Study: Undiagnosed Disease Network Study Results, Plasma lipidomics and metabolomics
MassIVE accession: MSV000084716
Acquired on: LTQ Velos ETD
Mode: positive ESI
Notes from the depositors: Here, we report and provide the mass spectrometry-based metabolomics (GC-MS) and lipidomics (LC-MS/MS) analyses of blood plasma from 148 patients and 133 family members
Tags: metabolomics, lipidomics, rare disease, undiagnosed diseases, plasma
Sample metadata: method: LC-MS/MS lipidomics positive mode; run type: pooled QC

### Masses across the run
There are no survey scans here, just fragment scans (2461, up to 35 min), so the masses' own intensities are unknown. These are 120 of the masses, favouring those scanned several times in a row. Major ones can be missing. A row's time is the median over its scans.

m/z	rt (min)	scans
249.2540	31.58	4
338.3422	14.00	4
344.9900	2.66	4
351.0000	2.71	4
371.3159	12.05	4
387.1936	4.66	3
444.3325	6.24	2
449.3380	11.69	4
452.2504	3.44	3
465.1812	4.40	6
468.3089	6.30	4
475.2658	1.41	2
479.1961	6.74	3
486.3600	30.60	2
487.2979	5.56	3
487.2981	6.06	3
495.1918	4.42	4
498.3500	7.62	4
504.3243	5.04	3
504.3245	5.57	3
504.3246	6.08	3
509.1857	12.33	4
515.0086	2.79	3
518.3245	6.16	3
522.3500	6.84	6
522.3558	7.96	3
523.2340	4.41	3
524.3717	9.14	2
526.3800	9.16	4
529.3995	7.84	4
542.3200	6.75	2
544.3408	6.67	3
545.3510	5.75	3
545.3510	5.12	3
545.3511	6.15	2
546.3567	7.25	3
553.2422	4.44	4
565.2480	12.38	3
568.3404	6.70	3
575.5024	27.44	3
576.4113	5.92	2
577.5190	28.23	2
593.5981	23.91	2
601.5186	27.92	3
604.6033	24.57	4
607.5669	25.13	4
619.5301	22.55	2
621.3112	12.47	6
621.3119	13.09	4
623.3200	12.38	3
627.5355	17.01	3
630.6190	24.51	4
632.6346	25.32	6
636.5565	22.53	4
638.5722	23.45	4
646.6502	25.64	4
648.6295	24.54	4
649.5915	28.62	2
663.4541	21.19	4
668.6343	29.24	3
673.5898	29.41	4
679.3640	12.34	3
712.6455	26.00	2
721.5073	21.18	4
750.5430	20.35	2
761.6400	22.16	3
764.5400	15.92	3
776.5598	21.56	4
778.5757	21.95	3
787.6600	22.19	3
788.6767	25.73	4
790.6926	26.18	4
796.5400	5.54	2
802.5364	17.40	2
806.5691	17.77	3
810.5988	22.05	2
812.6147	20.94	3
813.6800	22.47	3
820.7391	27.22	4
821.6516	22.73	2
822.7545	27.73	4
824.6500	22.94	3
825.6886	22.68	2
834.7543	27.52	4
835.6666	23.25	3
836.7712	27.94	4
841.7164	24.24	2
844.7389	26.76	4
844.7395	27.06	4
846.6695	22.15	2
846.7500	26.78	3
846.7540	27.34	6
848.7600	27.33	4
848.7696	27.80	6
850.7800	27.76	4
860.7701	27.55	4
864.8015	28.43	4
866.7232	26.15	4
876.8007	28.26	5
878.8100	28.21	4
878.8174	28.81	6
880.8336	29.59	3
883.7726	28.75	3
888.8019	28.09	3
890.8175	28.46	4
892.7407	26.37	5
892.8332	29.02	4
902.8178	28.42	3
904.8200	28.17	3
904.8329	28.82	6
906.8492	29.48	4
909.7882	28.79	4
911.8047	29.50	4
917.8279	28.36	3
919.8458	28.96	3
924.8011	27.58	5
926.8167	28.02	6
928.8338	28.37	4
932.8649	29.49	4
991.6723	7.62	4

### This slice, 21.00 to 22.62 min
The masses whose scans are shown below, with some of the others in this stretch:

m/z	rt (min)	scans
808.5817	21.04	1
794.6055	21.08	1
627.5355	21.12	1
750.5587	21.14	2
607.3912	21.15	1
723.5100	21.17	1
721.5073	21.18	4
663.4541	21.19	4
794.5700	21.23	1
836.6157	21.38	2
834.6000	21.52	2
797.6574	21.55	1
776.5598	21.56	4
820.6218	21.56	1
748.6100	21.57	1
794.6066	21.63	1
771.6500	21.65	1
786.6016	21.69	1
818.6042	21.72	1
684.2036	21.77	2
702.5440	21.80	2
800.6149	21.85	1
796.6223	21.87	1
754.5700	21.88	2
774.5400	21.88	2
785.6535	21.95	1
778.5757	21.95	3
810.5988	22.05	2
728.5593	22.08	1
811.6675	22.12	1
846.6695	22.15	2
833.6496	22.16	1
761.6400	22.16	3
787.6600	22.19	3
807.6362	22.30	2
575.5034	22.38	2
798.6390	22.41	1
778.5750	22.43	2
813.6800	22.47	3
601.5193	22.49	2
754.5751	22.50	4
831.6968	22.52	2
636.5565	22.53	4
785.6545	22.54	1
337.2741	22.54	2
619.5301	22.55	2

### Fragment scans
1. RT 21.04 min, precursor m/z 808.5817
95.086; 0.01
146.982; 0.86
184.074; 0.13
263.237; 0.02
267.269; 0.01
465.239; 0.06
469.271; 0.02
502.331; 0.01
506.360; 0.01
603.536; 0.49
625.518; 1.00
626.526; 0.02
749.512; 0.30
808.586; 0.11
Ion formula probably C44H84NNaO8P+. (p = 0.77). Class: Glycerophospholipids.
Peak assignments: 146.982 C2H5NaO4P+; 465.239 C23H39NaO6P+; 603.536 C39H71O4+; 749.512 C41H75NaO8P+ loss of C3H9N; 808.586 C44H84NNaO8P+ (precursor)

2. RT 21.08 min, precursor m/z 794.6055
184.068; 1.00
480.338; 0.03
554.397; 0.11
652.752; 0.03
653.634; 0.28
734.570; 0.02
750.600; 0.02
Ion formula probably C46H85NO7P+. Much of the strong signal is not assigned to this ion.

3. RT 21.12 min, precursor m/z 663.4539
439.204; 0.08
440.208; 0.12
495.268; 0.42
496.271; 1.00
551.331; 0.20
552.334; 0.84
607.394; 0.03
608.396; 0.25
[M+H]+ of C42H63O4P, probably Tris(2,4-di-tert-butylphenyl)phosphate, CC(C)(C)c1ccc(OP(=O)(Oc2ccc(C(C)(C)C)cc2C(C)(C)C)Oc2ccc(C(C)(C)C)cc2C(C)(C)C)c(C(C)(C)C)c1.

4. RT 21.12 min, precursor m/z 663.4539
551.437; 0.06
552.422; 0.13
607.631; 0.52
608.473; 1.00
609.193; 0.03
Ion formula C42H64O4P+; adduct and structure open. A better scan would help confirm this. Much of the strong signal is not assigned to this ion.

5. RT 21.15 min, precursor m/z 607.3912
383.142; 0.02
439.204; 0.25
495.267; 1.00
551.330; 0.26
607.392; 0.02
Likely formula C38H55O4P ([M+H]+, ion C38H56O4P+). (p = 0.88). Class: Organic phosphoric acids and derivatives.
Peak assignments: 439.204 C26H32O4P+; 495.267 C30H40O4P+; 551.330 C34H48O4P+ loss of C4H8; 607.392 C38H56O4P+ (precursor)
Ranked candidates for C38H55O4P [M+H]+: 16% CC(C)(C)c1ccc(OP(=O)(Oc2ccc(C(C)(C)C)cc2C(C)(C)C)Oc2ccc(C(C)(C)C)cc2C(C)(C)C)cc1 (in silico); 4% (2-tert-butylphenyl) bis(2,4-ditert-butylphenyl) phosphate, CC(C)(C)c1ccc(OP(=O)(Oc2ccccc2C(C)(C)C)Oc2ccc(C(C)(C)C)cc2C(C)(C)C)c(C(C)(C)C)c1; 80% not listed

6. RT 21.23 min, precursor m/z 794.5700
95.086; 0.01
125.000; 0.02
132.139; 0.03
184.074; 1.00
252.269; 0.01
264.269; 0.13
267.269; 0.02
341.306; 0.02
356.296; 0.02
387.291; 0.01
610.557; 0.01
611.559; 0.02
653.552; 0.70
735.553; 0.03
Ion formula C45H81NO8P+; adduct and structure open. (p = 0.99). Class: Glycerophospholipids.
Peak assignments: 184.074 C5H15NO4P+; 264.269 C18H34N+; 653.552 C43H73O4+

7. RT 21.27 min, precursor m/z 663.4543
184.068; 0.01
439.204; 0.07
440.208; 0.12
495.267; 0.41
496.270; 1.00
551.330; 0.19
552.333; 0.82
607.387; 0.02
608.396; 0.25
[M+H]+ of C42H63O4P, probably Tris(2,4-di-tert-butylphenyl)phosphate, CC(C)(C)c1ccc(OP(=O)(Oc2ccc(C(C)(C)C)cc2C(C)(C)C)Oc2ccc(C(C)(C)C)cc2C(C)(C)C)c(C(C)(C)C)c1.

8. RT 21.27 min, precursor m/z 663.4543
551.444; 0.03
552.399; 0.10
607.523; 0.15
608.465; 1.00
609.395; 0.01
Ion formula C42H64O4P+; adduct and structure open. A better scan would help confirm this. Much of the strong signal is not assigned to this ion.

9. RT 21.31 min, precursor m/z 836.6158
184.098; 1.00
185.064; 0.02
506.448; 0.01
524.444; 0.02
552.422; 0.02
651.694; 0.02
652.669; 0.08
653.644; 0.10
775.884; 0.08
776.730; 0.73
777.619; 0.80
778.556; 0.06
Likely formula C48H86NO8P ([M+H]+, ion C48H87NO8P+). A better scan would help confirm this. (p = 0.79).
Peak assignments: 184.098 C9H14NO3+; 777.619 C47H86O6P+ loss of CHNO2

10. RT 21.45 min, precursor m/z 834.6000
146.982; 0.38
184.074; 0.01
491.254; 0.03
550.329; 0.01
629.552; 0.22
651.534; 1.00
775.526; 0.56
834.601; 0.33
Ion formula probably C46H86NNaO8P+. (p = 0.59). Class: Glycerophospholipids.
Peak assignments: 146.982 C2H5NaO4P+; 775.526 C43H77NaO8P+ loss of C3H9N; 834.601 C46H86NNaO8P+ (precursor)

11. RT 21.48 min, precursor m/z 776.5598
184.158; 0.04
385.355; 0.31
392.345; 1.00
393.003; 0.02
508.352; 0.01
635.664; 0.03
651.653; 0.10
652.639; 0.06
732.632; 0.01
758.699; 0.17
Ion formula C45H79NO7P+; adduct and structure open. A better scan would help confirm this. (p = 0.98)

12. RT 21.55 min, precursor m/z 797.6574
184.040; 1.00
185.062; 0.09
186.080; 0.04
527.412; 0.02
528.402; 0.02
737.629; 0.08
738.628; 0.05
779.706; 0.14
Likely the lipid SM 41:3;O2 (C46H89N2O6P, [M+H]+). A better scan would help confirm this. (p = 0.70).
Peak assignments: 184.040 C11H6NO2+

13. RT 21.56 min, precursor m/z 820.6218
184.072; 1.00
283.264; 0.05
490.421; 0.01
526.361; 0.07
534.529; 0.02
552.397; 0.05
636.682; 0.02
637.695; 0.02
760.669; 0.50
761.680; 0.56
Lipid: PC O-40:6 (C48H86NO7P, [M+H]+). Sum composition; the individual chains are not resolved.
Peak assignments: 283.264 C18H35O2+

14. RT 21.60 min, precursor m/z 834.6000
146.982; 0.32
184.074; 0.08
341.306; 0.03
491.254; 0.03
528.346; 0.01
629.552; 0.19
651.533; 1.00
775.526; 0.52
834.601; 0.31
Ion formula probably C46H86NNaO8P+. (p = 0.59). Class: Glycerophospholipids.
Peak assignments: 146.982 C2H5NaO4P+; 775.526 C43H77NaO8P+ loss of C3H9N; 834.601 C46H86NNaO8P+ (precursor)

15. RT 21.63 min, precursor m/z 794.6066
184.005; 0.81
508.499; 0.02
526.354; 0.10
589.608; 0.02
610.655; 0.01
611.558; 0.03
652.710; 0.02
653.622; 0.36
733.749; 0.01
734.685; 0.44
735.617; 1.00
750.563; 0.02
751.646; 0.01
Ion formula probably C46H85NO7P+.

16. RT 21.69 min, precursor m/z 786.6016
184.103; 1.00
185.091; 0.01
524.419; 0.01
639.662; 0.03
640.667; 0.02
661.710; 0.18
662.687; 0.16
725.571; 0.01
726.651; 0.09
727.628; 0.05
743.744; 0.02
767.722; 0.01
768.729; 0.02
Ion formula probably C44H85NO8P+. A better scan would help confirm this.

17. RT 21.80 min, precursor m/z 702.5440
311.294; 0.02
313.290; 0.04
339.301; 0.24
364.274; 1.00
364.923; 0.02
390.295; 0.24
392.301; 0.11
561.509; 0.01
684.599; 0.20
Ion formula C39H77NO7P+; adduct and structure open. A better scan would help confirm this. (p = 0.97)

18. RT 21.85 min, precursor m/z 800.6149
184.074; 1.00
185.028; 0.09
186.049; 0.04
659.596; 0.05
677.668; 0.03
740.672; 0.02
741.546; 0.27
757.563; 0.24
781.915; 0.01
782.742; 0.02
Ion formula C45H87NO8P+; adduct and structure open. (p = 0.92). Class: Glycerophospholipids.
Peak assignments: 184.074 C5H15NO4P+; 659.596 C43H79O4+; 741.546 C42H78O8P+ loss of C3H9N; 757.563 C42H80NO8P+•

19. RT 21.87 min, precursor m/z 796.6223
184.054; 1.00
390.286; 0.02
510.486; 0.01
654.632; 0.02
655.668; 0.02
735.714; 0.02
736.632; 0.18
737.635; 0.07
Ion formula probably C46H87NO7P+. Much of the strong signal is not assigned to this ion.

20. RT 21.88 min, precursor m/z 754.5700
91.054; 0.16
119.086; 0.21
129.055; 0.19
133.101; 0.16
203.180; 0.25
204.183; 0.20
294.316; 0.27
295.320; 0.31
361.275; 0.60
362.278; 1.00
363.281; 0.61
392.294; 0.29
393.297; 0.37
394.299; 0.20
Low-mass fragments fit 133.101 C10H13+, 129.055 C6H9O3+, 119.086 C9H11+, 91.054 C7H7+. Commonly read as 91.054 (benzyl or tropylium), though other structures fit.

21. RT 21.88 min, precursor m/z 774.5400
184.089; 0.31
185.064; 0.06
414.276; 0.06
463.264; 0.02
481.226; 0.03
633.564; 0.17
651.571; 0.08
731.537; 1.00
Tentatively the lipid PE O-38:5 (C43H78NO7P, [M+Na]+). A better scan would help confirm this. (p = 0.70).
Peak assignments: 651.571 C42H76NaO3+; 731.537 C42H77NaO6P+ loss of HNCO

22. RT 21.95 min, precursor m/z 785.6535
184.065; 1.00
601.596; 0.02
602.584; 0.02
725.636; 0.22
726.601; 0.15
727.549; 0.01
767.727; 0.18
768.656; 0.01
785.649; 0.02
Likely formula C45H89N2O6P ([M+H]+, ion C45H90N2O6P+). A better scan would help confirm this. (p = 0.81).
Peak assignments: 725.636 C43H86N2O4P+ loss of C2H4O2; 785.649 C45H90N2O6P+ (precursor)

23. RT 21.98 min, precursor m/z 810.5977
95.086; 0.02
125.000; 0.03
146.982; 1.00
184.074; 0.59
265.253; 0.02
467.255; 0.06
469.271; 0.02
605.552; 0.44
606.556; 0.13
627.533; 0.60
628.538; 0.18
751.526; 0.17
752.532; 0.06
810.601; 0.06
Ion formula C44H86NNaO8P+; adduct and structure open. A better scan would help confirm this. (p = 0.92).
Peak assignments: 146.982 C2H5NaO4P+; 467.255 C23H41NaO6P+; 605.552 C39H73O4+; 751.526 C41H77NaO8P+ loss of C3H9N; 810.601 C44H86NNaO8P+ (precursor)

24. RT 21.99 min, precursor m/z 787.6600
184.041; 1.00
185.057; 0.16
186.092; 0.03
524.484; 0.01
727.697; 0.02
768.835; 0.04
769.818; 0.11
Ion formula probably C45H90N2O6P+. What was isolated is the M+2 isotope of that ion.

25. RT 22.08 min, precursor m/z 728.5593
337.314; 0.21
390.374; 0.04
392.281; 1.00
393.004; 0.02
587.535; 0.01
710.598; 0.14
Ion formula C41H79NO7P+; adduct and structure open. (p = 0.95). Class: Glycerophospholipids. A better scan would help confirm this.
Peak assignments: 390.374 C26H48NO+; 392.281 C23H38NO4+

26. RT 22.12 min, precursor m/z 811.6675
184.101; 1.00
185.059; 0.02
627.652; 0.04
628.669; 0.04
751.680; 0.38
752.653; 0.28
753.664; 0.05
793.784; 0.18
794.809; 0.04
Likely the lipid SM 42:3;O2 (C47H91N2O6P, [M+H]+). A better scan would help confirm this. (p = 0.75).
Peak assignments: 753.664 C45H90N2O4P+ loss of C2H2O2

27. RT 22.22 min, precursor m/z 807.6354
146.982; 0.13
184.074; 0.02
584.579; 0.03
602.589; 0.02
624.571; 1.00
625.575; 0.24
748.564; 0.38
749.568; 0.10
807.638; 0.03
[M+Na]+ of SM 40:2;O2, C45H89N2O6P. (p = 0.94).
Peak assignments: 146.982 C2H5NaO4P+; 748.564 C42H80NNaO6P+ loss of C3H9N; 807.638 C45H89N2NaO6P+ (precursor)

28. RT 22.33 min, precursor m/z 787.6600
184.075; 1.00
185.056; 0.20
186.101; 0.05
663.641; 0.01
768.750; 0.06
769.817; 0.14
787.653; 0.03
Ion formula probably C45H90N2O6P+. What was isolated is the M+2 isotope of that ion. (p = 0.69)

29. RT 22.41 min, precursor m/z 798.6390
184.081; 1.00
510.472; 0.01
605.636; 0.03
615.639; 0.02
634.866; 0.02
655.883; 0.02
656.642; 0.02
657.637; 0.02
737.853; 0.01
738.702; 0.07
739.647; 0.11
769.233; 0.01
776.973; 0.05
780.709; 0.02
Ion formula probably C46H89NO7P+. A better scan would help confirm this.

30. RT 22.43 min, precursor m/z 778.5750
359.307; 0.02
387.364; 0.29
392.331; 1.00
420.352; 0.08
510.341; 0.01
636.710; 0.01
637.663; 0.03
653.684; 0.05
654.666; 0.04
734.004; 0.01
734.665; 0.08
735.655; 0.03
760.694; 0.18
Ion formula C45H81NO7P+; adduct and structure open. (p = 0.98). Class: Glycerophospholipids. A better scan would help confirm this.
Peak assignments: 387.364 C27H47O+

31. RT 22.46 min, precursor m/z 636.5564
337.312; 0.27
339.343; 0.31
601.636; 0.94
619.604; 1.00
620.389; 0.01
Reads as inorganic or metal-containing ion. (p = 0.80)

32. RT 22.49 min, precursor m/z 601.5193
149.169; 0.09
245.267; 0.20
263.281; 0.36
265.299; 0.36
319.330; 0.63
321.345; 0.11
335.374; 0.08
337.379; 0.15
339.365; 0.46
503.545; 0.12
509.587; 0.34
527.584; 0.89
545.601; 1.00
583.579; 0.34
Ion formula probably C39H69O4+.

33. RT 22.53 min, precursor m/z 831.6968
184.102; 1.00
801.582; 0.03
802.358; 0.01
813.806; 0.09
Likely formula C47H95N2O7P ([M+H]+, ion C47H96N2O7P+). A better scan would help confirm this. (p = 0.76)

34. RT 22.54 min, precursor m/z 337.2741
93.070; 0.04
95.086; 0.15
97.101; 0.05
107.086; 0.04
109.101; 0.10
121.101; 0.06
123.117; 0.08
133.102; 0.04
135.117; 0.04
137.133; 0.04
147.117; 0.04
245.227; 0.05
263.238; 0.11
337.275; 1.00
Ion formula C21H37O3+; adduct and structure open. (p = 1.00).
Peak assignments: 93.070 C7H9+; 95.086 C7H11+; 97.101 C7H13+; 107.086 C8H11+; 109.101 C8H13+; 121.101 C9H13+; 123.117 C9H15+; 133.102 C10H13+; 135.117 C10H15+; 137.133 C10H17+; 147.117 C11H15+; 245.227 C18H29+ loss of C3H8O3; 263.238 C18H31O+ loss of C3H6O2; 337.275 C21H37O3+ (precursor)

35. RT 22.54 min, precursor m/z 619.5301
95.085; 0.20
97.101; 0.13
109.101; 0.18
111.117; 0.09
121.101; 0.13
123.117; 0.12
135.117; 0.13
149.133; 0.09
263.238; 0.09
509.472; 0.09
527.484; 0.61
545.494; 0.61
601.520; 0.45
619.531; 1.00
Likely formula C39H70O5 ([M+H]+, ion C39H71O5+). (p = 0.85).
Peak assignments: 95.085 C7H11+; 97.101 C7H13+; 109.101 C8H13+; 111.117 C8H15+; 121.101 C9H13+; 123.117 C9H15+; 135.117 C10H15+; 149.133 C11H17+; 263.238 C18H31O+; 509.472 C36H61O+; 527.484 C36H63O2+ loss of C3H8O3; 545.494 C36H65O3+ loss of C3H6O2; 601.520 C39H69O4+ loss of H2O; 619.531 C39H71O5+ (precursor)

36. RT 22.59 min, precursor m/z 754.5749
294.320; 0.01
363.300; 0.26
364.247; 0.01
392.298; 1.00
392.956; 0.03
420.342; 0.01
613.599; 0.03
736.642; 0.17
Ion formula C43H81NO7P+; adduct and structure open.

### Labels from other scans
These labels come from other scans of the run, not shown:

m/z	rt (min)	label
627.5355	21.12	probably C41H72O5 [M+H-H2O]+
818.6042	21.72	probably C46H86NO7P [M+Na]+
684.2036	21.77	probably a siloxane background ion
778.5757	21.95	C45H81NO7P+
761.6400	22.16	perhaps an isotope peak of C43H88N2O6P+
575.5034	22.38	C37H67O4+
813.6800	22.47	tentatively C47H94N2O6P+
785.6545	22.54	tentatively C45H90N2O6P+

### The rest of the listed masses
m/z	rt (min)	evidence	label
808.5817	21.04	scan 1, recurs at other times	tentatively C44H84NNaO8P+ (perhaps background, or a peak's tail)
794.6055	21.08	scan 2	tentatively C46H85NO7P+ (the spectrum may be mixed)
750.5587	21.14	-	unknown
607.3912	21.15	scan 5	probably C38H55O4P [M+H]+
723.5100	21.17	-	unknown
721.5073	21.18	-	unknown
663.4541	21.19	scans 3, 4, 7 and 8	likely Tris(2,4-di-tert-butylphenyl)phosphate, C42H63O4P [M+H]+, usually a lab contaminant
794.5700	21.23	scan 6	C45H81NO8P+
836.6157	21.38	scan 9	probably C48H86NO8P [M+H]+
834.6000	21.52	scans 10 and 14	tentatively C46H86NNaO8P+
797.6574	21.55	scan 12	likely SM 41:3;O2, C46H89N2O6P [M+H]+
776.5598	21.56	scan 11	probably C45H79NO7P+
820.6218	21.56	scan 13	PC O-40:6, C48H86NO7P [M+H]+
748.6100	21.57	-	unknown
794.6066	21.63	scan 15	tentatively C46H85NO7P+
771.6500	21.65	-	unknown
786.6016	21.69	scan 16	tentatively C44H85NO8P+
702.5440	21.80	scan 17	probably C39H77NO7P+
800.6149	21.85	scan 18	C45H87NO8P+
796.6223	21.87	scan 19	tentatively C46H87NO7P+ (the spectrum may be mixed)
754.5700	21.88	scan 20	unknown
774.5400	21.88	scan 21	tentatively PE O-38:5, C43H78NO7P [M+Na]+
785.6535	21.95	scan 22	probably C45H89N2O6P [M+H]+
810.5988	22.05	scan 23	probably C44H86NNaO8P+
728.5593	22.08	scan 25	probably C41H79NO7P+
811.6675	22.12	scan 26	likely SM 42:3;O2, C47H91N2O6P [M+H]+
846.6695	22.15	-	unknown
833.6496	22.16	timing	probably [M+Na]+ of the molecule that gives 811.6675 (likely SM 42:3;O2)
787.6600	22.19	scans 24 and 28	perhaps an isotope peak of C45H90N2O6P+
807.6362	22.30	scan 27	SM 40:2;O2, C45H89N2O6P [M+Na]+
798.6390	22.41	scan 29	tentatively C46H89NO7P+
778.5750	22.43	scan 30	probably C45H81NO7P+
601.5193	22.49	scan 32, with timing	probably [M+H-H2O]+ of the molecule that gives 619.5301 (C39H70O5)
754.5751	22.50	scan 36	probably C43H81NO7P+
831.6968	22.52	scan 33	probably C47H95N2O7P [M+H]+
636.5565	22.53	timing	probably [M+NH4]+ of the molecule that gives 619.5301 (C39H70O5)
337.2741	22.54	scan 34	C21H37O3+
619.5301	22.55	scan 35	probably C39H70O5 [M+H]+

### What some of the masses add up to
- At 22.12 min, 2 masses probably come from one molecule, likely SM 42:3;O2 (C47H91N2O6P): 811.6675 [M+H]+ and 833.6496 [M+Na]+.
- At 22.55 min, 3 masses probably come from one molecule, C39H70O5: 619.5301 [M+H]+, 636.5565 [M+NH4]+ and 601.5193 [M+H-H2O]+.